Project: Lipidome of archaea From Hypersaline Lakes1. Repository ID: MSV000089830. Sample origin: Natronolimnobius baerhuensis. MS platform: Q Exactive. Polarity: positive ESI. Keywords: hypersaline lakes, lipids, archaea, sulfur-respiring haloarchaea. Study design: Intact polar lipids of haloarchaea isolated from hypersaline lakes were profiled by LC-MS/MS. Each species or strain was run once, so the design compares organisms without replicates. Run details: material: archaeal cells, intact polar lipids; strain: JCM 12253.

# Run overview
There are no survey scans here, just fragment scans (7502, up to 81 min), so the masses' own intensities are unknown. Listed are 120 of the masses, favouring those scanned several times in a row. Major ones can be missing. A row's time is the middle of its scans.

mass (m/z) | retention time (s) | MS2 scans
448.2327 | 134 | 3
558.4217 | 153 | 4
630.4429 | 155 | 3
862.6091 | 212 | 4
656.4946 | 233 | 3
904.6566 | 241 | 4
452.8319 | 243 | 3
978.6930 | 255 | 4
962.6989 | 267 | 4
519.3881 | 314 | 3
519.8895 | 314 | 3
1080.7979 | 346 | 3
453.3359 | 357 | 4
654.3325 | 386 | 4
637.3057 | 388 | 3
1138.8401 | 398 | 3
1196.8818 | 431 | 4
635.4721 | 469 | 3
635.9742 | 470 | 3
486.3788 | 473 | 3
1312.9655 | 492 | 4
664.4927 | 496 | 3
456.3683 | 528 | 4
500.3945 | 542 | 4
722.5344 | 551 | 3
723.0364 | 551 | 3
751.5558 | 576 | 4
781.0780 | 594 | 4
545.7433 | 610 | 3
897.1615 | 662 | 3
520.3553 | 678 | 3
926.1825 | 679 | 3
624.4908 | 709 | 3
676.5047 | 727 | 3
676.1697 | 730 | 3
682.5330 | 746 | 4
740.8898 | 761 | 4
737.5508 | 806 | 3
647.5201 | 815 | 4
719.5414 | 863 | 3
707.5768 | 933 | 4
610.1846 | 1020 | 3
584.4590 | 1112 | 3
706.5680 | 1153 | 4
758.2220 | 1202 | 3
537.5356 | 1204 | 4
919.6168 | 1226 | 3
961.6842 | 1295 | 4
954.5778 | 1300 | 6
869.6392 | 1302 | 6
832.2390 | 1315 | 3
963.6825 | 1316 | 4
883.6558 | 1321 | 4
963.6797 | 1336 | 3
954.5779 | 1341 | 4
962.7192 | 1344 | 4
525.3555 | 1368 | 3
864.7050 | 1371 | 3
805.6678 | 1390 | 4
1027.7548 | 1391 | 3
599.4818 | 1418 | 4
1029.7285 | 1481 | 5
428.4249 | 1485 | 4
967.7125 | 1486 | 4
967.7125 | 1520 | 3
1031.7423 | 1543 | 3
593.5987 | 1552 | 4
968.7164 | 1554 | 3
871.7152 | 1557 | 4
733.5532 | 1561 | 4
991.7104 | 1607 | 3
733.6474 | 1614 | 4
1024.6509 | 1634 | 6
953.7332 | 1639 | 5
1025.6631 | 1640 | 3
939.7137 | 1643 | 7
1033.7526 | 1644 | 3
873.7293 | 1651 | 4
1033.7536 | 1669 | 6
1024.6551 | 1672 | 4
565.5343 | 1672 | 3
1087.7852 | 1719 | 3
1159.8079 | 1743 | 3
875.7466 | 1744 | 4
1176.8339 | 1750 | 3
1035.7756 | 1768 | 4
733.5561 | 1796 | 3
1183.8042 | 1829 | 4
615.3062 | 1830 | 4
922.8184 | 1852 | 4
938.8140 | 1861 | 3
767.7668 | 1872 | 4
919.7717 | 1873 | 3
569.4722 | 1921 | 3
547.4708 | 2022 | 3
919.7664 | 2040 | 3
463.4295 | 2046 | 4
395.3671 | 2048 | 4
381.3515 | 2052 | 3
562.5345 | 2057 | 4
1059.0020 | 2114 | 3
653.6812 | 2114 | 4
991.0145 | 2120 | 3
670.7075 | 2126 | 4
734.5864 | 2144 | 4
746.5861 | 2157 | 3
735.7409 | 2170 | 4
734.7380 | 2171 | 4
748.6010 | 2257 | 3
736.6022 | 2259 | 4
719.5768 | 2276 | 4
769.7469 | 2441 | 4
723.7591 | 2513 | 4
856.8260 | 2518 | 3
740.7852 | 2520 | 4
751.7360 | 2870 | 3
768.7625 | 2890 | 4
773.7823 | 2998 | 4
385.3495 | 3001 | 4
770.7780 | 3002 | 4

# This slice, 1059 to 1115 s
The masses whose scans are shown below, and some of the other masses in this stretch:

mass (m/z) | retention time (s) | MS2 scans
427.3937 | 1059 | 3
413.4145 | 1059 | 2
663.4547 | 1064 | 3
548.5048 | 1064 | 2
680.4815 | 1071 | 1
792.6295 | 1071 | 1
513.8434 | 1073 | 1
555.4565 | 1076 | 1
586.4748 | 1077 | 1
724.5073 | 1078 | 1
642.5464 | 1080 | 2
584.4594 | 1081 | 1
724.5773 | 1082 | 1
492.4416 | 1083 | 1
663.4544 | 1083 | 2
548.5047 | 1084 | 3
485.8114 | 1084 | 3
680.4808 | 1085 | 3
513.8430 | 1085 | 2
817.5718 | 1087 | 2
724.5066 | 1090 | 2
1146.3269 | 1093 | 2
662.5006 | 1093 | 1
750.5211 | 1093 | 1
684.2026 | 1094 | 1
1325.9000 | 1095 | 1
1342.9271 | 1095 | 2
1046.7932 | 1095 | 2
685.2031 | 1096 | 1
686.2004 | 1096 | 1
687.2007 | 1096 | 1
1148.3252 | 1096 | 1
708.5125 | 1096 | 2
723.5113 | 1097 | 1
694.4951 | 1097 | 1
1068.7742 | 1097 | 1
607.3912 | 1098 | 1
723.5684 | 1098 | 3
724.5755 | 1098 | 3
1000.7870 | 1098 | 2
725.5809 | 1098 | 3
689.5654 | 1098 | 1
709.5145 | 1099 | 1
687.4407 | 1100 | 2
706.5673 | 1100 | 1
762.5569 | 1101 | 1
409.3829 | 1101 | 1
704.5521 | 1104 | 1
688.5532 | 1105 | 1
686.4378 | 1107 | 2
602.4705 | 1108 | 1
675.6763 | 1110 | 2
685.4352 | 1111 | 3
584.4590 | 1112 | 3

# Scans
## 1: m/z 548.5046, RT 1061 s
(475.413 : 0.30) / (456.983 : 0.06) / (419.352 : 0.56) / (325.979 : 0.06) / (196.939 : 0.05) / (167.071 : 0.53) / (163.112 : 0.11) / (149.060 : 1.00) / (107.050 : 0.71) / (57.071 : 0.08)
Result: Likely Irganox 1076, CCCCCCCCCCCCCCCCCCOC(=O)CCc1cc(C(C)(C)C)c(O)c(C(C)(C)C)c1 or a close isomer (C35H62O3, [M+NH4]+). Likely class: Fatty Acyls.
Peak assignments: 57.071: C4H9+; 107.050: C7H7O+; 149.060: C9H9O2+; 163.112: C11H15O+; 167.071: C9H11O3+

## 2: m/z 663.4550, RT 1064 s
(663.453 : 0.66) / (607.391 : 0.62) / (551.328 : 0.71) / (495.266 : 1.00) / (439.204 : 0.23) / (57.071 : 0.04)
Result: Likely Tris(2,4-di-tert-butylphenyl)phosphate, CC(C)(C)c1ccc(OP(=O)(Oc2ccc(C(C)(C)C)cc2C(C)(C)C)Oc2ccc(C(C)(C)C)cc2C(C)(C)C)c(C(C)(C)C)c1 (C42H63O4P, [M+H]+).

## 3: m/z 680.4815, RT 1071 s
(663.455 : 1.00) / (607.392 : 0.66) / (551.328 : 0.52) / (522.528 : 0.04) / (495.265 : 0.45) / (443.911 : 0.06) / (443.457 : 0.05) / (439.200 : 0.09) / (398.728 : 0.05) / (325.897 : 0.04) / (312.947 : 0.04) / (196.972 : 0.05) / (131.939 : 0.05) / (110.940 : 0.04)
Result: Ion formula probably C42H67NO4P+. This ion alone may not settle the call.
Peak assignments: 607.392: C38H56O4P+ (C4H11N lost); 663.455: C42H64O4P+ (NH3 lost)

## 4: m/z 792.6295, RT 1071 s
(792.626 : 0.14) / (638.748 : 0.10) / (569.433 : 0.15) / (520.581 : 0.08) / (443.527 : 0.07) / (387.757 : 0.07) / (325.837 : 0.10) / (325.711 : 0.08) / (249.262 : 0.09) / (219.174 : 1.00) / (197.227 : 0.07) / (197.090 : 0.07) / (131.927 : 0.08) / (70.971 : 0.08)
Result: [M+NH4]+ of C54H78O3; best candidate, uncertain: Irganox 1330, Cc1c(Cc2cc(C(C)(C)C)c(O)c(C(C)(C)C)c2)c(C)c(Cc2cc(C(C)(C)C)c(O)c(C(C)(C)C)c2)c(C)c1Cc1cc(C(C)(C)C)c(O)c(C(C)(C)C)c1. Likely class: Benzene and substituted derivatives.
Candidates for C54H78O3 [M+NH4]+, with the chance of each: 0.57 Irganox 1330, Cc1c(Cc2cc(C(C)(C)C)c(O)c(C(C)(C)C)c2)c(C)c(Cc2cc(C(C)(C)C)c(O)c(C(C)(C)C)c2)c(C)c1Cc1cc(C(C)(C)C)c(O)c(C(C)(C)C)c1; 0.43 other
Peak assignments: 197.227: C14H29+; 219.174: C15H23O+; 792.626: C54H82NO3+ precursor

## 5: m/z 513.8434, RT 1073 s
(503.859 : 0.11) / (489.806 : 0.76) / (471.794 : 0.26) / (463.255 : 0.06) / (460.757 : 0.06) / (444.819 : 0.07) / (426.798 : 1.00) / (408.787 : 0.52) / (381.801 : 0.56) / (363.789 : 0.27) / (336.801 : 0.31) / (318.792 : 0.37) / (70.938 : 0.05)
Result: Likely inorganic or metal-containing ion.

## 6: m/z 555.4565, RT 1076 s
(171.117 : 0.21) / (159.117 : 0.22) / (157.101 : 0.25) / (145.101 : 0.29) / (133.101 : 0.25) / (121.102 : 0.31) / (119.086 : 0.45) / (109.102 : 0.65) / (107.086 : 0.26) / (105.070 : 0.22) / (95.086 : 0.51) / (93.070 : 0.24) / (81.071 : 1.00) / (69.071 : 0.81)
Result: C40H59O+; most likely C40H58O as [M+H]+. No structure assigned. Likely class: Prenol lipids.
Peak assignments: 69.071: C5H9+; 81.071: C6H9+; 93.070: C7H9+; 95.086: C7H11+; 105.070: C8H9+; 107.086: C8H11+; 109.102: C8H13+; 119.086: C9H11+; 121.102: C9H13+; 133.101: C10H13+; 145.101: C11H13+; 157.101: C12H13+; 159.117: C12H15+; 171.117: C13H15+

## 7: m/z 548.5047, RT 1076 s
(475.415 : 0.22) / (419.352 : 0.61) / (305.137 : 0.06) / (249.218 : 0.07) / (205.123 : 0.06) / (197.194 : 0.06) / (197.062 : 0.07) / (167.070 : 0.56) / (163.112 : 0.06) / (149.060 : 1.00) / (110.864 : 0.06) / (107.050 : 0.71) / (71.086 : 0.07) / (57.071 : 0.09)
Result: Likely Irganox 1076, CCCCCCCCCCCCCCCCCCOC(=O)CCc1cc(C(C)(C)C)c(O)c(C(C)(C)C)c1 or a close isomer (C35H62O3, [M+NH4]+). Likely class: Fatty Acyls.
Peak assignments: 57.071: C4H9+; 71.086: C5H11+; 107.050: C7H7O+; 149.060: C9H9O2+; 163.112: C11H15O+; 167.070: C9H11O3+; 205.123: C13H17O2+

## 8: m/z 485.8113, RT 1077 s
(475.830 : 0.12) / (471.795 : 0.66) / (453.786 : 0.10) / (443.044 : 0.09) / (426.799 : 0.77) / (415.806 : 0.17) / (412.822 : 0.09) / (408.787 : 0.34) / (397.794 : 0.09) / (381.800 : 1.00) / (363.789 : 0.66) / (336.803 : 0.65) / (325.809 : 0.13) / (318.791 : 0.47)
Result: Likely inorganic or metal-containing ion.

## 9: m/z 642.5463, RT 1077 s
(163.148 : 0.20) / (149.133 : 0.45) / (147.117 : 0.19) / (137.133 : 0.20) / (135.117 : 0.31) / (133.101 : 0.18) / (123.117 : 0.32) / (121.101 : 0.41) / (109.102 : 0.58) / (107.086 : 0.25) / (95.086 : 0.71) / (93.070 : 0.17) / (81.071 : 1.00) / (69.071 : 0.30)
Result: C41H72NO4+; most likely C41H68O4 as [M+NH4]+. No structure assigned. Likely class: Prenol lipids.
Peak assignments: 69.071: C5H9+; 81.071: C6H9+; 93.070: C7H9+; 95.086: C7H11+; 107.086: C8H11+; 109.102: C8H13+; 121.101: C9H13+; 123.117: C9H15+; 133.101: C10H13+; 135.117: C10H15+; 137.133: C10H17+; 147.117: C11H15+; 149.133: C11H17+; 163.148: C12H19+

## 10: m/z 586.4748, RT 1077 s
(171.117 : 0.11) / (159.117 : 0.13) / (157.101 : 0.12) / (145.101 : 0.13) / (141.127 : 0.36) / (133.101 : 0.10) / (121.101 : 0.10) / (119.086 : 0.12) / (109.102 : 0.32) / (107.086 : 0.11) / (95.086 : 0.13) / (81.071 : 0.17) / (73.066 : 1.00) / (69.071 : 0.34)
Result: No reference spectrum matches. No formula scored well. By mass alone: 133.101 C10H13+, 121.101 C9H13+, 119.086 C9H11+, 109.102 C8H13+, 107.086 C8H11+, 95.086 C7H11+, 81.071 C6H9+, 73.066 C4H9O+, 69.071 C5H9+.

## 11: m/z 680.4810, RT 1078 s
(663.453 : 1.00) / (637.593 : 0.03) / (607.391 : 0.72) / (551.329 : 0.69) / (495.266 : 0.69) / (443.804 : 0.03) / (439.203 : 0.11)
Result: The ion is C42H67NO4P+.

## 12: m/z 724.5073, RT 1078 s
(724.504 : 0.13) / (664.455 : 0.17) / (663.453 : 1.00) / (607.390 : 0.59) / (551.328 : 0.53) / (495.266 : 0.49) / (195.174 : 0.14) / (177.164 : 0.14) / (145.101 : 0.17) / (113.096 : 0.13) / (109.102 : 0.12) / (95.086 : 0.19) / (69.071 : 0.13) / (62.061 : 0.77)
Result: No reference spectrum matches. No formula scored well. By mass alone: 145.101 C11H13+, 113.096 C7H13O+, 109.102 C8H13+, 95.086 C7H11+, 69.071 C5H9+.

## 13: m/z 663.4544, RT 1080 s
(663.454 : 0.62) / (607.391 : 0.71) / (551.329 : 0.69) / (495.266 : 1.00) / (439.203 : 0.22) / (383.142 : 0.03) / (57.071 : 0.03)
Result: The ion is C42H64O4P+.

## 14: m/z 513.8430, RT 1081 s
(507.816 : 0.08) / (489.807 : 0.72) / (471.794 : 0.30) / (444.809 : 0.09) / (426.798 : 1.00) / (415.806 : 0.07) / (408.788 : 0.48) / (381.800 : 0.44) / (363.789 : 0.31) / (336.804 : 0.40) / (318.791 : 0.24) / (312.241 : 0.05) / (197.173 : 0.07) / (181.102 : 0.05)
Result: Likely inorganic or metal-containing ion.

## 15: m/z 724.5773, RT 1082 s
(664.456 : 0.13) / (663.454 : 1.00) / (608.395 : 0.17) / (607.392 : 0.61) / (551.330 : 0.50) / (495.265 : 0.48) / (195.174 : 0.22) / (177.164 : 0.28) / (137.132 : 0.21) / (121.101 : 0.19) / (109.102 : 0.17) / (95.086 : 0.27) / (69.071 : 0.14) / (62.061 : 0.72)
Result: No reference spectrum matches. No formula scored well. By mass alone: 121.101 C9H13+, 109.102 C8H13+, 95.086 C7H11+, 69.071 C5H9+.

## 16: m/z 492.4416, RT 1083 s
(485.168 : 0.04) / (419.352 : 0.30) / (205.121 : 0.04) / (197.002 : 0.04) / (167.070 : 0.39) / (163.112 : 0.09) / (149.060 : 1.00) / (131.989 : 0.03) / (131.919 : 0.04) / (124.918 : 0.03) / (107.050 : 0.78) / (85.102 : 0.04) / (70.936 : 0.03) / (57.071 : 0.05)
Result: [M+NH4]+ of C31H54O3; a weak lead is octadecyl 3-(3-tert-butyl-4-hydroxyphenyl)propanoate, CCCCCCCCCCCCCCCCCCOC(=O)CCc1ccc(O)c(C(C)(C)C)c1 or something close to it. Likely class: Fatty Acyls.
Candidates for C31H54O3 [M+NH4]+, with the chance of each: 0.41 octadecyl 3-(3-tert-butyl-4-hydroxyphenyl)propanoate, CCCCCCCCCCCCCCCCCCOC(=O)CCc1ccc(O)c(C(C)(C)C)c1; 0.04 tetradecyl 3-(3,5-ditert-butyl-4-hydroxyphenyl)propanoate, CCCCCCCCCCCCCCOC(=O)CCc1cc(C(C)(C)C)c(O)c(C(C)(C)C)c1; 0.55 other
Peak assignments: 57.071: C4H9+; 85.102: C6H13+; 107.050: C7H7O+; 149.060: C9H9O2+; 163.112: C11H15O+; 167.070: C9H11O3+

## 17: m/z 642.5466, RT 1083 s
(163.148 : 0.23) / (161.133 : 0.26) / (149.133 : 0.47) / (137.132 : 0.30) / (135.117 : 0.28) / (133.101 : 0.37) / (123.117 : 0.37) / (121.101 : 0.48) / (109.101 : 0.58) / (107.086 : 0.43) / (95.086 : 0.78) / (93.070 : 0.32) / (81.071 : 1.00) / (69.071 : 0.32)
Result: C41H72NO4+; most likely C41H68O4 as [M+NH4]+. No structure assigned. Likely class: Prenol lipids.
Peak assignments: 69.071: C5H9+; 81.071: C6H9+; 93.070: C7H9+; 95.086: C7H11+; 107.086: C8H11+; 109.101: C8H13+; 121.101: C9H13+; 123.117: C9H15+; 133.101: C10H13+; 135.117: C10H15+; 137.132: C10H17+; 149.133: C11H17+; 161.133: C12H17+; 163.148: C12H19+

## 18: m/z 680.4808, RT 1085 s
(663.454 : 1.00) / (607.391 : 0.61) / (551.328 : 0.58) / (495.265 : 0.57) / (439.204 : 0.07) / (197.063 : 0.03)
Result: The ion is C42H67NO4P+.

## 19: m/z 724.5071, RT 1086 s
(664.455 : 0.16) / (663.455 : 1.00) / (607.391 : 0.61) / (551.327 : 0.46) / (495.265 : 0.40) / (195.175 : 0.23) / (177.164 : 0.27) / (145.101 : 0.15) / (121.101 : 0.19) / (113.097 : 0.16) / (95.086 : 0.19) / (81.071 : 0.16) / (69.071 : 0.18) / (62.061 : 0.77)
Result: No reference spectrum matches. No formula scored well. By mass alone: 145.101 C11H13+, 121.101 C9H13+, 113.097 C7H13O+, 95.086 C7H11+, 81.071 C6H9+, 69.071 C5H9+.

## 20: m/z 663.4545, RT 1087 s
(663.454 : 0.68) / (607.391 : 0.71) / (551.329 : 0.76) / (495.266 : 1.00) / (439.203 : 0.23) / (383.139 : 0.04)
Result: The ion is C42H64O4P+.

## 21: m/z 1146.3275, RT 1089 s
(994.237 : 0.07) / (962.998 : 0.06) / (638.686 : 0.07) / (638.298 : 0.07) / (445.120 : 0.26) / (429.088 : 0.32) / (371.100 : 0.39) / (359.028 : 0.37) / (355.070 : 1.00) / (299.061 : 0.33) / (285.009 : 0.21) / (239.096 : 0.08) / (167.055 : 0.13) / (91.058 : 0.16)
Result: Likely siloxane background ion.

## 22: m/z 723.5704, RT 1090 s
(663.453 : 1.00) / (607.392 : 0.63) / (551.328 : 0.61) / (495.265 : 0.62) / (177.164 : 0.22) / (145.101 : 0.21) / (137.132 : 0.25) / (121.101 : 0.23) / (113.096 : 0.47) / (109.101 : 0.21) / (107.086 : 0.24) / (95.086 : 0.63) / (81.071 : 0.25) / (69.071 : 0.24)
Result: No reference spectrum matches. No formula scored well. By mass alone: 121.101 C9H13+, 113.096 C7H13O+, 109.101 C8H13+, 107.086 C8H11+, 95.086 C7H11+, 81.071 C6H9+, 69.071 C5H9+.

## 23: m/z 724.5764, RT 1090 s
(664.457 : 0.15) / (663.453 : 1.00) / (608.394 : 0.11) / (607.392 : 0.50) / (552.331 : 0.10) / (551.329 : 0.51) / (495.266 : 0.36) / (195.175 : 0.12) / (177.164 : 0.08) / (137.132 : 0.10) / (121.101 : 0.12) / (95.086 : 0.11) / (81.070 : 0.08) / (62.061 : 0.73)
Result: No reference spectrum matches. No formula scored well. By mass alone: 121.101 C9H13+, 95.086 C7H11+, 81.070 C6H9+.

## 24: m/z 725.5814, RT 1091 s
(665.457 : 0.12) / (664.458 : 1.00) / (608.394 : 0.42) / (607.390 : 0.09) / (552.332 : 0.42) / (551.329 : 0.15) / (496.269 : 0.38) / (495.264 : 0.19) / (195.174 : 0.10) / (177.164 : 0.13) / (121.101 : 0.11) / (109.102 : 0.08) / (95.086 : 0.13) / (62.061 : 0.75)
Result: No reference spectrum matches. No formula scored well. By mass alone: 121.101 C9H13+, 109.102 C8H13+, 95.086 C7H11+.

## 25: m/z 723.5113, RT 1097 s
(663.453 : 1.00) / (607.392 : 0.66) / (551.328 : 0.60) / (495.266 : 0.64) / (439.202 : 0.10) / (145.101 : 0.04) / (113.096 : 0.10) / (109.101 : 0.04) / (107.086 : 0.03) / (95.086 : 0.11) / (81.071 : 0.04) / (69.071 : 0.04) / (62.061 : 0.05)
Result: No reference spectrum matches. No formula scored well. By mass alone: 113.096 C7H13O+, 95.086 C7H11+, 62.061 C2H8NO+.

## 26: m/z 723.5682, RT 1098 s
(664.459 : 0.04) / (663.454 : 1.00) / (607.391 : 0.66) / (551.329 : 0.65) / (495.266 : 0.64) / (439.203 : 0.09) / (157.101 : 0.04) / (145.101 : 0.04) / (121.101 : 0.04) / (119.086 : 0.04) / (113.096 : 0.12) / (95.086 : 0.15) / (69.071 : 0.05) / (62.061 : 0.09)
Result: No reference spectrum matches. No formula scored well. By mass alone: 113.096 C7H13O+, 95.086 C7H11+.

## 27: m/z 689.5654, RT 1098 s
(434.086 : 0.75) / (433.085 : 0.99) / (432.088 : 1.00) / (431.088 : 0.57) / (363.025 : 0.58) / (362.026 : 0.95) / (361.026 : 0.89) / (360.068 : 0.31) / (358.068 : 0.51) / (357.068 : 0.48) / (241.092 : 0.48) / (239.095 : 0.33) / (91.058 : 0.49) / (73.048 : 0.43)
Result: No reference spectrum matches. No formula scored well.

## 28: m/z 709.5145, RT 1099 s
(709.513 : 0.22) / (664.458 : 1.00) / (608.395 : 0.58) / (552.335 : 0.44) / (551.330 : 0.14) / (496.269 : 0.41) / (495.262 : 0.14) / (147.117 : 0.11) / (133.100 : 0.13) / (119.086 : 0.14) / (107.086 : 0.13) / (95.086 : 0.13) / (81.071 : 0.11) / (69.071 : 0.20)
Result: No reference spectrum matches. No formula scored well. Losses from the precursor: C2H7N to 664.458. By mass alone: 147.117 C11H15+, 119.086 C9H11+, 107.086 C8H11+, 95.086 C7H11+, 81.071 C6H9+, 69.071 C5H9+.

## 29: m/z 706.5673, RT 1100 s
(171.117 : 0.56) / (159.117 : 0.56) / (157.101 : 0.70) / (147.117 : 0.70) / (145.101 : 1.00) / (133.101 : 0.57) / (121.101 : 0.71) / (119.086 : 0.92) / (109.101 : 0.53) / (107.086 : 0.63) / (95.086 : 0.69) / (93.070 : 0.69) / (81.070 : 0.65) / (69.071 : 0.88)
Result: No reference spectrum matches. No formula scored well. By mass alone: 159.117 C12H15+, 133.101 C10H13+, 121.101 C9H13+, 119.086 C9H11+, 109.101 C8H13+, 107.086 C8H11+, 95.086 C7H11+, 93.070 C7H9+, 81.070 C6H9+, 69.071 C5H9+.

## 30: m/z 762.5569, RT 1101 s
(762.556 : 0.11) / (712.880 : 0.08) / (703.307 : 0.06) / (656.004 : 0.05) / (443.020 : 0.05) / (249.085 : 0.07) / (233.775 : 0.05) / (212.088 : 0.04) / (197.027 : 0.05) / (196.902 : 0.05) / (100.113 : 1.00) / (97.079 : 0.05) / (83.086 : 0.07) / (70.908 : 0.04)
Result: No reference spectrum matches. No formula scored well. By mass alone: 100.113 C6H14N+, 83.086 C6H11+.

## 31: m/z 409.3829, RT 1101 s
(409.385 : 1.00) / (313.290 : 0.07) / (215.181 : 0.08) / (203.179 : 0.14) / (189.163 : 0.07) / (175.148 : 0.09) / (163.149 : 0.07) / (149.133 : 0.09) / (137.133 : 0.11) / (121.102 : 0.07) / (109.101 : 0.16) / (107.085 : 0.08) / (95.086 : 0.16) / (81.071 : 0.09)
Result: The ion is C30H49+.
Peak assignments: 81.071: C6H9+; 95.086: C7H11+; 107.085: C8H11+; 109.101: C8H13+; 121.102: C9H13+; 137.133: C10H17+; 149.133: C11H17+; 163.149: C12H19+; 175.148: C13H19+; 215.181: C16H23+; 313.290: C23H37+ (C7H12 lost); 409.385: C30H49+ precursor

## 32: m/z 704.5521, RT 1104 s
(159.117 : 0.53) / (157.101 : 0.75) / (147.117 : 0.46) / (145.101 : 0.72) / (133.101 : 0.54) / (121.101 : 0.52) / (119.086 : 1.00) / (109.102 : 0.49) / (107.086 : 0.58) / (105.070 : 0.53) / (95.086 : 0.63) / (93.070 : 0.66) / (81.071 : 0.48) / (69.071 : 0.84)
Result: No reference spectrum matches. No formula scored well. By mass alone: 159.117 C12H15+, 157.101 C12H13+, 147.117 C11H15+, 145.101 C11H13+, 133.101 C10H13+, 121.101 C9H13+, 119.086 C9H11+, 109.102 C8H13+, 107.086 C8H11+, 105.070 C8H9+, 95.086 C7H11+, 93.070 C7H9+, 81.071 C6H9+, 69.071 C5H9+.

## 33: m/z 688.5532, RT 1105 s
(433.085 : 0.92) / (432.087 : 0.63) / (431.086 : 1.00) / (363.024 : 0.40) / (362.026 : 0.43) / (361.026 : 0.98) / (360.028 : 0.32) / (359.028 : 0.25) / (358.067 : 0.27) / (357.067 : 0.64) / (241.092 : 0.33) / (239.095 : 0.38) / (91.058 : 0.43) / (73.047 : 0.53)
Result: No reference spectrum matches. No formula scored well.

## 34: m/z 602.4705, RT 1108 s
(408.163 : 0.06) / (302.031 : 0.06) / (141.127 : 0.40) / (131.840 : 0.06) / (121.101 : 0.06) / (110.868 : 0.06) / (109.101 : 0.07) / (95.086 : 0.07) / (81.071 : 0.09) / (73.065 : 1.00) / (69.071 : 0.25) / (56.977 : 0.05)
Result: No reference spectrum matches. No formula scored well. By mass alone: 121.101 C9H13+, 109.101 C8H13+, 95.086 C7H11+, 81.071 C6H9+, 73.065 C4H9O+.

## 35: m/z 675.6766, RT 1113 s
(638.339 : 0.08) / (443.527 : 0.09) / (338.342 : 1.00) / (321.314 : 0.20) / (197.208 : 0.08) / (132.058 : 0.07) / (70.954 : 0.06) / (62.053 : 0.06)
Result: Ion formula probably C44H87N2O2+.

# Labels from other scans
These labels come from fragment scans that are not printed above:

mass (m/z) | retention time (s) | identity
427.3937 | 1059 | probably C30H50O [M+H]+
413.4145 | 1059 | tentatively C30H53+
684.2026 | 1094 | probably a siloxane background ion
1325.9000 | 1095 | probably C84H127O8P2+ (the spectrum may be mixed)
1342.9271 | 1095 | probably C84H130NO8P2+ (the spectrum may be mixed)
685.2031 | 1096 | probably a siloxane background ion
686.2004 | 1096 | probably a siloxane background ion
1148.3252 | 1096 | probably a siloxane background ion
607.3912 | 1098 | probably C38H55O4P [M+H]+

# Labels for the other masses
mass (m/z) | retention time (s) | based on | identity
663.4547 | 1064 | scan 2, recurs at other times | likely Tris(2,4-di-tert-butylphenyl)phosphate, C42H63O4P [M+H]+, usually a lab contaminant (perhaps background, or a peak's tail)
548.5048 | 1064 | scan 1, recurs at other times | likely Irganox 1076 or an isomer, C35H62O3 [M+NH4]+, usually a lab contaminant (perhaps background, or a peak's tail)
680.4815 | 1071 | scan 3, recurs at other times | tentatively C42H67NO4P+ (perhaps background, or a peak's tail)
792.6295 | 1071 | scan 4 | tentatively Irganox 1330, C54H78O3 [M+NH4]+, usually a lab contaminant
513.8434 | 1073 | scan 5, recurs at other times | probably an inorganic or metal-containing ion (perhaps background, or a peak's tail)
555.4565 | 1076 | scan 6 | probably C40H58O [M+H]+
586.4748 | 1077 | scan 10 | unassigned
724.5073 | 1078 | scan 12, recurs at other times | unassigned (perhaps background, or a peak's tail)
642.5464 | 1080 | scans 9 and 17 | probably C41H68O4 [M+NH4]+
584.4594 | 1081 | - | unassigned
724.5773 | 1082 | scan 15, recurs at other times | unassigned (perhaps background, or a peak's tail)
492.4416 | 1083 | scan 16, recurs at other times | tentatively octadecyl 3-(3-tert-butyl-4-hydroxyphenyl)propanoate or an isomer, C31H54O3 [M+NH4]+, usually a lab contaminant (perhaps background, or a peak's tail)
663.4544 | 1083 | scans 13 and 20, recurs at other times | probably C42H64O4P+ (perhaps background, or a peak's tail)
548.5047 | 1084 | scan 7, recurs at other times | likely Irganox 1076 or an isomer, C35H62O3 [M+NH4]+, usually a lab contaminant (perhaps background, or a peak's tail)
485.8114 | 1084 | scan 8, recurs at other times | probably an inorganic or metal-containing ion (perhaps background, or a peak's tail)
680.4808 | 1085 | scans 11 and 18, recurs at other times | probably C42H67NO4P+ (perhaps background, or a peak's tail)
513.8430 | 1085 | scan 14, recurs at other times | probably an inorganic or metal-containing ion (perhaps background, or a peak's tail)
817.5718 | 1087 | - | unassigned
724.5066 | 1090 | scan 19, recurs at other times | unassigned (perhaps background, or a peak's tail)
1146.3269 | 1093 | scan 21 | probably a siloxane background ion
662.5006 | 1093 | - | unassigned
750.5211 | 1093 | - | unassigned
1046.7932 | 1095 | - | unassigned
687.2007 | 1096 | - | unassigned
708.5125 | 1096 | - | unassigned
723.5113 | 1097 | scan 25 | unassigned
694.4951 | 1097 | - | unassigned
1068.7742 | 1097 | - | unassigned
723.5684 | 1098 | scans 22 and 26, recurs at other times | unassigned (perhaps background, or a peak's tail)
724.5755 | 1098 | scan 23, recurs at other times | unassigned (perhaps background, or a peak's tail)
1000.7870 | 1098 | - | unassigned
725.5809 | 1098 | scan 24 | unassigned
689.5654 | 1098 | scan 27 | unassigned
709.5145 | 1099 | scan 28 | unassigned
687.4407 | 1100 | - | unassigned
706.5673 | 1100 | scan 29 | unassigned
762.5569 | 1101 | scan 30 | unassigned
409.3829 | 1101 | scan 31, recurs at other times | C30H49+ (perhaps background, or a peak's tail)
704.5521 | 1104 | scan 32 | unassigned
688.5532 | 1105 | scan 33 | unassigned
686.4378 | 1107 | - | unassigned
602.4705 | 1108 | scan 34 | unassigned
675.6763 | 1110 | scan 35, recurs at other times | tentatively C44H87N2O2+ (perhaps background, or a peak's tail)
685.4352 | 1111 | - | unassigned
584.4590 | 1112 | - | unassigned